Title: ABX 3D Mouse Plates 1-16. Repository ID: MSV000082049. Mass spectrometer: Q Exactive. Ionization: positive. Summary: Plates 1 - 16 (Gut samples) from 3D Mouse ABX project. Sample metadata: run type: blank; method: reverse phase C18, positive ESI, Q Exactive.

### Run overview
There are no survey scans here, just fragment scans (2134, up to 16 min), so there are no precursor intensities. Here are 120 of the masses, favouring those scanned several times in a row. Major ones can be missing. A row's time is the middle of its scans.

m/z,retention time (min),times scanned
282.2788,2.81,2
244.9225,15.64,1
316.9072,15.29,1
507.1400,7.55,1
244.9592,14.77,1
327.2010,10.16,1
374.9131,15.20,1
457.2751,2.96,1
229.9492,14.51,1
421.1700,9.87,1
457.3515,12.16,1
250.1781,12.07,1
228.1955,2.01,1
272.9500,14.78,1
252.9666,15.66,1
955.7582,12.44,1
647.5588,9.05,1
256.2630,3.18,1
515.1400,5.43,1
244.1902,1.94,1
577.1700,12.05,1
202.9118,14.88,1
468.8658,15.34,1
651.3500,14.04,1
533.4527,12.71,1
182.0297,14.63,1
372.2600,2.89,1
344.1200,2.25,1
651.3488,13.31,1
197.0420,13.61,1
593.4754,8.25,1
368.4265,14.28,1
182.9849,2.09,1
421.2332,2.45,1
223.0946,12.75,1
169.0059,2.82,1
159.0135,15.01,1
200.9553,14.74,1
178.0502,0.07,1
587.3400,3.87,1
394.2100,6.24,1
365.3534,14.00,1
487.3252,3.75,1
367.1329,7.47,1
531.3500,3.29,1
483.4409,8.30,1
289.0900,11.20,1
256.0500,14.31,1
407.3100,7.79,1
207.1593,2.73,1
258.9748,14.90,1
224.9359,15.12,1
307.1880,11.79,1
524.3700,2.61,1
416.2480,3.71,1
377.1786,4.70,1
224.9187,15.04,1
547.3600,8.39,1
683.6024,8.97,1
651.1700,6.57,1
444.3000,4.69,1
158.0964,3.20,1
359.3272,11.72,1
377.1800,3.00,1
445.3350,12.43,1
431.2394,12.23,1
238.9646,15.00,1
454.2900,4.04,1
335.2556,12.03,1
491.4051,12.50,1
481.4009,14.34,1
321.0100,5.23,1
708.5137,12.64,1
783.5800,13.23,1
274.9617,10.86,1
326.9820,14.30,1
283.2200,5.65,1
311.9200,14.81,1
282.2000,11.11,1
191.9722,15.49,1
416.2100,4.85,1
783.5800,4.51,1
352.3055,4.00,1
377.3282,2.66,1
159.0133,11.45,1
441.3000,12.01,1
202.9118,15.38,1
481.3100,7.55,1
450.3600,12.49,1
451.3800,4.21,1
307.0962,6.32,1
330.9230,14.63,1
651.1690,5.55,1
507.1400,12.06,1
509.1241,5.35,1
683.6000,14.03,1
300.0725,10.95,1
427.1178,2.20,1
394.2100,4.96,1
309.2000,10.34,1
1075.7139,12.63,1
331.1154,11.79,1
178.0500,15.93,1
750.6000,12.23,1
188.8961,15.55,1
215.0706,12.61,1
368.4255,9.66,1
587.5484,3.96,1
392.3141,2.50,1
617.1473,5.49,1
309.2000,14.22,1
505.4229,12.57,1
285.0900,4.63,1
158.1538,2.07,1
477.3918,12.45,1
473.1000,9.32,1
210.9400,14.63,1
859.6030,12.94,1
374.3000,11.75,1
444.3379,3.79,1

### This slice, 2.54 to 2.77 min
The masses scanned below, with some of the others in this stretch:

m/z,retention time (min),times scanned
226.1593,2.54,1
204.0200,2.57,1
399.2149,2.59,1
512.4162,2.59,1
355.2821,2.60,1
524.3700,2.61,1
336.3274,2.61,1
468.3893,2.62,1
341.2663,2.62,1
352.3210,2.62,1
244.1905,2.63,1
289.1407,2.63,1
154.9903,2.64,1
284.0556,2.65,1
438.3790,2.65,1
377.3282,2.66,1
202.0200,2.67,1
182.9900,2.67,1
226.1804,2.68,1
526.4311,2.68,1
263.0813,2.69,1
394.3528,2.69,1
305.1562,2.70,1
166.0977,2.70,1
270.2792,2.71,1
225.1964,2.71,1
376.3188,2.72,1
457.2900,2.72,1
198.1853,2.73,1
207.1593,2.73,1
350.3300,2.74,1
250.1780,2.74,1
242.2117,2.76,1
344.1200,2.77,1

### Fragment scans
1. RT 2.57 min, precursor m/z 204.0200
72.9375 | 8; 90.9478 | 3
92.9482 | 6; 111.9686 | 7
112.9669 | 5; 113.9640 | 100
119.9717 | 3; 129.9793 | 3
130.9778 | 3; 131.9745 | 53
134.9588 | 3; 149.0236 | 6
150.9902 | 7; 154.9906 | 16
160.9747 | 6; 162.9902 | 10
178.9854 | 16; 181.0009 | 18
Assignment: Reads as inorganic or metal-containing ion. Estimated probability 0.80.

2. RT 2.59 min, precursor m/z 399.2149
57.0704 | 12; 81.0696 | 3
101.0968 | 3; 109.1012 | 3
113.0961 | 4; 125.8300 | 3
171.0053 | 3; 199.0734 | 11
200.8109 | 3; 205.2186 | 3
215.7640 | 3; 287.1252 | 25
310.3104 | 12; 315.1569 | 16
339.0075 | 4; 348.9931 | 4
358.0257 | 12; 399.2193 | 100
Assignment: Small ions: 109.1012 C8H13+, 101.0968 C6H13O+, 81.0696 C6H9+, 57.0704 C4H9+. Formula: undetermined. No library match.

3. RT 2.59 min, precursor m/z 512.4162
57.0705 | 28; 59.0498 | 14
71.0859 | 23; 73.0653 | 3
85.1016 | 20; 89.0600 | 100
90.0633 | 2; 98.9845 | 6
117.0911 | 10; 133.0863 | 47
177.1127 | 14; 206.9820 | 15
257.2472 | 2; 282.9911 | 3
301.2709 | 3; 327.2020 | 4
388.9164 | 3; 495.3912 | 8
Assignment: Tentatively Dodecylheptaglycol, CCCCCCCCCCCCOCCOCCOCCOCCOCCOCCOCCO or a related isomer (C26H54O8, [M+NH4]+). Estimated probability 0.52.

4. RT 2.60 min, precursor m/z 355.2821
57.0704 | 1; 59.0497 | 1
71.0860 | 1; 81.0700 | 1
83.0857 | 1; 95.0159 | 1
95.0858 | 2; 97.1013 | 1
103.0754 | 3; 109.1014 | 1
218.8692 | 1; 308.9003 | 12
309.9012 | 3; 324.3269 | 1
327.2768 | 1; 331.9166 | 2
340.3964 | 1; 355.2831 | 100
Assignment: Tentative composition C19H40NaO4+.

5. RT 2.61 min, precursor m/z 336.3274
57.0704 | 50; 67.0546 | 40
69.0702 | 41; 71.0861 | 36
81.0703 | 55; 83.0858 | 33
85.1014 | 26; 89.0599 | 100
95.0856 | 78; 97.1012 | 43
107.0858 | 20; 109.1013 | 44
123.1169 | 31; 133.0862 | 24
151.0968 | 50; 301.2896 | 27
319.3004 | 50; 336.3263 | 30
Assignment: Mass differences fit NH3 to 319.3004, H2O + NH3 to 301.2896. Tentative composition C22H42NO+. Estimated probability 0.87.

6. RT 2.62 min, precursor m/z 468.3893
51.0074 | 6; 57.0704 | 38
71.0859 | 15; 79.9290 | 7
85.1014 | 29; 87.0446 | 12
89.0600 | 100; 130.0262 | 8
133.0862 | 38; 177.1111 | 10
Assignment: Tentatively Hexaethylene glycol monododecyl ether, CCCCCCCCCCCCOCCOCCOCCOCCOCCOCCO or a related isomer (C24H50O7, [M+NH4]+). Estimated probability 0.54. Likely class: Organooxygen compounds.

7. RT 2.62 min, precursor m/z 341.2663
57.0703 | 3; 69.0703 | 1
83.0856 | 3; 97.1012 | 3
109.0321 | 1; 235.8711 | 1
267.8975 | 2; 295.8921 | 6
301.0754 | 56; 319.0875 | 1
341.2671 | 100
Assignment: The ion is C18H38NaO4+. Another ion of the same compound would help confirm this.

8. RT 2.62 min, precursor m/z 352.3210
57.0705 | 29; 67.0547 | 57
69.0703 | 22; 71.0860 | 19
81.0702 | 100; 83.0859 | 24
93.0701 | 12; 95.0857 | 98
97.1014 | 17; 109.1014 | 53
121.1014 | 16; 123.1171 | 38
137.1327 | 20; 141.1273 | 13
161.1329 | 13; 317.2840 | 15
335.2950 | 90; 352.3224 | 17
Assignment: Mass differences fit NH3 to 335.2950, H2O + NH3 to 317.2840. A weak lead: FA 22:3, C22H38O2, [M+NH4]+. Estimated probability 0.51.

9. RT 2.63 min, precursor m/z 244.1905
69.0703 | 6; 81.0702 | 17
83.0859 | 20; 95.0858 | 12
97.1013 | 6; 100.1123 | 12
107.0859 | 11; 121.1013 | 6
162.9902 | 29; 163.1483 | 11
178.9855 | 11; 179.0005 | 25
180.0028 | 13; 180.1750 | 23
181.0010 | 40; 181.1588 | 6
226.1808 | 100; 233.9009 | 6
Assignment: Mass differences fit H2O to 226.1808, CH2O2 + H2O to 180.1750. Tentatively N-Undecanoylglycine, CCCCCCCCCCC(=O)NCC(=O)O or a related isomer (C13H25NO3, [M+H]+). Estimated probability 0.58.
Structure candidates for C13H25NO3 [M+H]+, most likely first: N-Undecanoylglycine, CCCCCCCCCCC(=O)NCC(=O)O (0.43); other (0.57)

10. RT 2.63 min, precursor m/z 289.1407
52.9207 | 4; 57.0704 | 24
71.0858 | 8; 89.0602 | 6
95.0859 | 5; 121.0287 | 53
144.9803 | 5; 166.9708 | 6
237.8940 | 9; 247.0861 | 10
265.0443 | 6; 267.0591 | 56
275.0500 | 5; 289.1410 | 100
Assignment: Tentative composition C15H22NaO4+. Estimated probability 0.64.

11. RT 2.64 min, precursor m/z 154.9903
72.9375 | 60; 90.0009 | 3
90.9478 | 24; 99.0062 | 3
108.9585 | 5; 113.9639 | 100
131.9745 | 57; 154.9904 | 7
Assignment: Reads as inorganic or metal-containing ion. Estimated probability 0.80.

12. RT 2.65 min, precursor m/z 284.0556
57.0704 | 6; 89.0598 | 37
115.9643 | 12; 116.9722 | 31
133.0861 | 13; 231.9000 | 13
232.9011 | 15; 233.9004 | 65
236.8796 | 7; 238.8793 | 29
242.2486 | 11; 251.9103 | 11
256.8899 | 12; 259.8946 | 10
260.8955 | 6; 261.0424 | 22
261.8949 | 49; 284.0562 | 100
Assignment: Small ions: 89.0598 C4H9O2+, 57.0704 C4H9+. Formula: undetermined. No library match.

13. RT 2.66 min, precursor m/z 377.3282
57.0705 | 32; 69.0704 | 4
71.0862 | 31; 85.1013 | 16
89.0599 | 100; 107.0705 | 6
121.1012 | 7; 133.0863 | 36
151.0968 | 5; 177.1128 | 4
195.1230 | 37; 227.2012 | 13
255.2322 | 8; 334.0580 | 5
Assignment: C21H45O5+; most likely C21H44O5 as [M+H]+. No structure assigned. Estimated probability 0.74.
Structure candidates for C21H44O5 [M+H]+, most likely first: 2-[2-[2-(2-tridecoxyethoxy)ethoxy]ethoxy]ethanol, CCCCCCCCCCCCCOCCOCCOCCOCCO (0.44); other (0.56)

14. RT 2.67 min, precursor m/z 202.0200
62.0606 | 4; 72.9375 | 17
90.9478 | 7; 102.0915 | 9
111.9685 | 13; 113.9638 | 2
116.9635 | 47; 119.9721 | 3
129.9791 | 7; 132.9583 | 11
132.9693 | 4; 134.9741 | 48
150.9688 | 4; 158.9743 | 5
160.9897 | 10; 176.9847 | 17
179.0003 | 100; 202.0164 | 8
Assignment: Reads as inorganic or metal-containing ion. Estimated probability 0.80.

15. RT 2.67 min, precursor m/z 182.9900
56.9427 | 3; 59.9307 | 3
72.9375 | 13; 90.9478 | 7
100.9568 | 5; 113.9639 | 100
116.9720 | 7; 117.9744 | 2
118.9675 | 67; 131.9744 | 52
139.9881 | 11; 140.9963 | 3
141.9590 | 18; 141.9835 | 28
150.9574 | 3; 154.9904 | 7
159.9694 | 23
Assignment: Reads as inorganic or metal-containing ion. Estimated probability 0.80.

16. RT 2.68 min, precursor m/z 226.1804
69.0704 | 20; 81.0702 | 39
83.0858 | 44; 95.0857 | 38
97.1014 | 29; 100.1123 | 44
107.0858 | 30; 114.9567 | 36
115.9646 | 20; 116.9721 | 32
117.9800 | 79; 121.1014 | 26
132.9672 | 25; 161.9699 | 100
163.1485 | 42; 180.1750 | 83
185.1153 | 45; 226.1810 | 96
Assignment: Mass differences fit CH2O2 to 180.1750. Tentative composition C13H24NO2+. Estimated probability 0.81.
Structure candidates for C13H25NO3 [M+H-H2O]+, most likely first: 13-amino-13-oxotridecanoic acid, NC(=O)CCCCCCCCCCCC(=O)O (in silico) (0.11); other (0.89)

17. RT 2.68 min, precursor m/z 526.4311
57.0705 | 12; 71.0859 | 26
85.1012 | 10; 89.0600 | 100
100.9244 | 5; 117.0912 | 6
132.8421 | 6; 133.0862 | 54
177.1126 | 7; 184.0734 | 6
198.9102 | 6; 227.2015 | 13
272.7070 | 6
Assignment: Assigned ions: 227.2015 C14H27O2+, 117.0912 C6H13O2+, 85.1012 C6H13+, 71.0859 C5H11+, 57.0705 C4H9+. Tentatively CCCCCCCCCCCCCOCCOCCOCCOCCOCCOCCOCCO or a related isomer (C27H56O8, [M+NH4]+). Estimated probability 0.68. Likely class: Organooxygen compounds.

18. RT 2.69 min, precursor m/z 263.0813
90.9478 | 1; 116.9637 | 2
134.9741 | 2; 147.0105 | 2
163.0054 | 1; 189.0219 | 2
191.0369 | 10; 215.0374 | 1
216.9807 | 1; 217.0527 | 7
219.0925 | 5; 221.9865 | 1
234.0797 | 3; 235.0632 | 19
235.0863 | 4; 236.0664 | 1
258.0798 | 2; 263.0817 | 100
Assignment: Mass differences fit CO to 235.0863, CO2 to 219.0925. C16H11N2O2+; most likely C16H10N2O2 as [M+H]+. No structure assigned. Estimated probability 0.79.

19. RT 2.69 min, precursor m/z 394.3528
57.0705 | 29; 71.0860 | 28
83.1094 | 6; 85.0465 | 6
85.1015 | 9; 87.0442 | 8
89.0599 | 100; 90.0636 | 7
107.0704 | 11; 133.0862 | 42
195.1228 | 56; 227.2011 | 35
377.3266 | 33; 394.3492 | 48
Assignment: Mass differences fit NH3 to 377.3266. Fragments: 377.3266 C21H45O5+, 195.1228 C8H19O5+, 107.0704 C4H11O3+, 85.1015 C6H13+, 71.0860 C5H11+, 57.0705 C4H9+. Tentatively 2-[2-[2-(2-tridecoxyethoxy)ethoxy]ethoxy]ethanol, CCCCCCCCCCCCCOCCOCCOCCOCCO or a related isomer (C21H44O5, [M+NH4]+). Estimated probability 0.52.

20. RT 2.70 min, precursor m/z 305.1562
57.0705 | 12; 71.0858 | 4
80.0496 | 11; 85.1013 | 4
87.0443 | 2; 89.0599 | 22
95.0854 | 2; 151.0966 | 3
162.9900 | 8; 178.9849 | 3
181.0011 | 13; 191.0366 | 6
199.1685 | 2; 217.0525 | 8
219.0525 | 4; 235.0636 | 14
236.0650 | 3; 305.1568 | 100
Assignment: Small ions: 89.0599 C4H9O2+, 85.1013 C6H13+, 80.0496 C5H6N+, 71.0858 C5H11+, 57.0705 C4H9+. Formula: undetermined. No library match.

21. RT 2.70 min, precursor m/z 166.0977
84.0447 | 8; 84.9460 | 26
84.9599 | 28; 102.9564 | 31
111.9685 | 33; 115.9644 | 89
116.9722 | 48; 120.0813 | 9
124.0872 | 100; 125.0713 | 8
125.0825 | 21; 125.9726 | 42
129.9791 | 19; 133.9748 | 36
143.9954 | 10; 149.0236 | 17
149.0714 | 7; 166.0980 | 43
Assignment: Mass differences fit C2H2O to 124.0872. Tentative composition C8H12N3O+. This spectrum alone may not be enough to confirm it. Much of the strong signal is not assigned to this ion.

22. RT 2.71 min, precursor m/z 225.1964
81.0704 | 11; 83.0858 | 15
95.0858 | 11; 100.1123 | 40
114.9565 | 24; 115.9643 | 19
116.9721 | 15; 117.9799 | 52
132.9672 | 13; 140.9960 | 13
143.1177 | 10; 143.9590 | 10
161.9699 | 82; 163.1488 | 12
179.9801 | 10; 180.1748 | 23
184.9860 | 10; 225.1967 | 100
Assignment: Mass differences fit CH3NO to 180.1748. The ion is C13H25N2O+. Much of the strong signal is not assigned to this ion.

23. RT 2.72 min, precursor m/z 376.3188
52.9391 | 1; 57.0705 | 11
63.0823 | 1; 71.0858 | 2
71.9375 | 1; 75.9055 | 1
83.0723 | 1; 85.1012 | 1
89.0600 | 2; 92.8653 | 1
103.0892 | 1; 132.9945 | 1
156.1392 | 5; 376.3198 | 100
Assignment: Small ions: 156.1392 C9H18NO+, 89.0600 C4H9O2+, 85.1012 C6H13+, 71.0858 C5H11+, 57.0705 C4H9+. Formula candidates: C24H42NO2+, score 0.38. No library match.

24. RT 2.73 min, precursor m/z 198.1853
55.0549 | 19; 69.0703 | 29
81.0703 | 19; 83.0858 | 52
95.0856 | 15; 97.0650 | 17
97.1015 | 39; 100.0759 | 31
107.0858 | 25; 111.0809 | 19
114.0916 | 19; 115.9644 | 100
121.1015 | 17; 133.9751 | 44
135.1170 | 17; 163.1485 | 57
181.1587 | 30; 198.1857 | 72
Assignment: Mass differences fit NH3 to 181.1587, H2O + NH3 to 163.1485. The ion is C12H24NO+. Estimated probability 0.99.

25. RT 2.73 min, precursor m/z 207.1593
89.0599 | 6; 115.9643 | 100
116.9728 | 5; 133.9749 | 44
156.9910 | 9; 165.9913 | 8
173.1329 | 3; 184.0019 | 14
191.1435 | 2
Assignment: Tentative composition C10H23O4+. This spectrum alone may not be enough to confirm it. Much of the strong signal is not assigned to this ion.

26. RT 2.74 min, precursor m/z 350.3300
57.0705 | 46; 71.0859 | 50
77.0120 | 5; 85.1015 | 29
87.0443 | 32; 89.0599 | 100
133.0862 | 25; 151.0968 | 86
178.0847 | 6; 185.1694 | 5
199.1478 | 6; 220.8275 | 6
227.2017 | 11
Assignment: Small ions: 89.0599 C4H9O2+, 87.0443 C4H7O2+, 85.1015 C6H13+, 71.0859 C5H11+, 57.0705 C4H9+. Formula: undetermined. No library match.

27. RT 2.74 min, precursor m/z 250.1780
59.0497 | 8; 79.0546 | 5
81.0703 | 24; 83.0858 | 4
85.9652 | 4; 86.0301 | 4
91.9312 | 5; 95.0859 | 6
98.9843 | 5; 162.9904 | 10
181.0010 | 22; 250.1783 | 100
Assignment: The ion is C13H25NNaO2+. Another ion of the same compound would help confirm this.

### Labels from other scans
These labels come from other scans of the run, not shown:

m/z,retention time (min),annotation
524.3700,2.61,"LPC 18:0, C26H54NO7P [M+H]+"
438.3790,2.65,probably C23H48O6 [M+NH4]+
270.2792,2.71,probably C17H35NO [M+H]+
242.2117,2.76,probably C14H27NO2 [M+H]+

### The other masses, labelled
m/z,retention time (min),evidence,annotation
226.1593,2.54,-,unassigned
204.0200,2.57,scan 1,probably an inorganic or metal-containing ion
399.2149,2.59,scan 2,unassigned
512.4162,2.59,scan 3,"tentatively Dodecylheptaglycol or an isomer, C26H54O8 [M+NH4]+, usually a lab contaminant"
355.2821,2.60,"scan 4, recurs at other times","tentatively C19H40NaO4+ (perhaps background, or a peak's tail)"
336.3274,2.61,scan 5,tentatively C22H42NO+
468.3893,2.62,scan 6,"tentatively Hexaethylene glycol monododecyl ether or an isomer, C24H50O7 [M+NH4]+, usually a lab contaminant"
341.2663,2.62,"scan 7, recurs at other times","probably C18H38NaO4+ (perhaps background, or a peak's tail)"
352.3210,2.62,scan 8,"tentatively FA 22:3, C22H38O2 [M+NH4]+"
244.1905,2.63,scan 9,"tentatively N-Undecanoylglycine or an isomer, C13H25NO3 [M+H]+"
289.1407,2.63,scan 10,tentatively C15H22NaO4+
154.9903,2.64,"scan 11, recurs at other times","probably an inorganic or metal-containing ion (perhaps background, or a peak's tail)"
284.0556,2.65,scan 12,unassigned
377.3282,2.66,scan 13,probably C21H44O5 [M+H]+
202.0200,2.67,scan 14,probably an inorganic or metal-containing ion
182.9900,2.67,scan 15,probably an inorganic or metal-containing ion
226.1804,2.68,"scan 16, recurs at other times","tentatively C13H24NO2+ (perhaps background, or a peak's tail)"
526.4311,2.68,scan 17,"tentatively CCCCCCCCCCCCCOCCOCCOCCOCCOCCOCCOCCO or an isomer, C27H56O8 [M+NH4]+, usually a lab contaminant"
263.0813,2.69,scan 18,probably C16H10N2O2 [M+H]+
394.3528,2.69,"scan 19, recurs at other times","tentatively 2-[2-[2-(2-tridecoxyethoxy)ethoxy]ethoxy]ethanol or an isomer, C21H44O5 [M+NH4]+, usually a lab contaminant (perhaps background, or a peak's tail)"
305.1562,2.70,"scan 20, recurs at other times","unassigned (perhaps background, or a peak's tail)"
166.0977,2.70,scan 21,tentatively C8H12N3O+ (the spectrum may be mixed)
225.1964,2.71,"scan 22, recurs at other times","probably C13H25N2O+ (the spectrum may be mixed) (perhaps background, or a peak's tail)"
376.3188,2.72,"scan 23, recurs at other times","unassigned (perhaps background, or a peak's tail)"
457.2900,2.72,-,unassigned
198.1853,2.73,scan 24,C12H24NO+
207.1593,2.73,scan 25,tentatively C10H23O4+ (the spectrum may be mixed)
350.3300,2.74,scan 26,unassigned
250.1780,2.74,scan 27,probably C13H25NNaO2+
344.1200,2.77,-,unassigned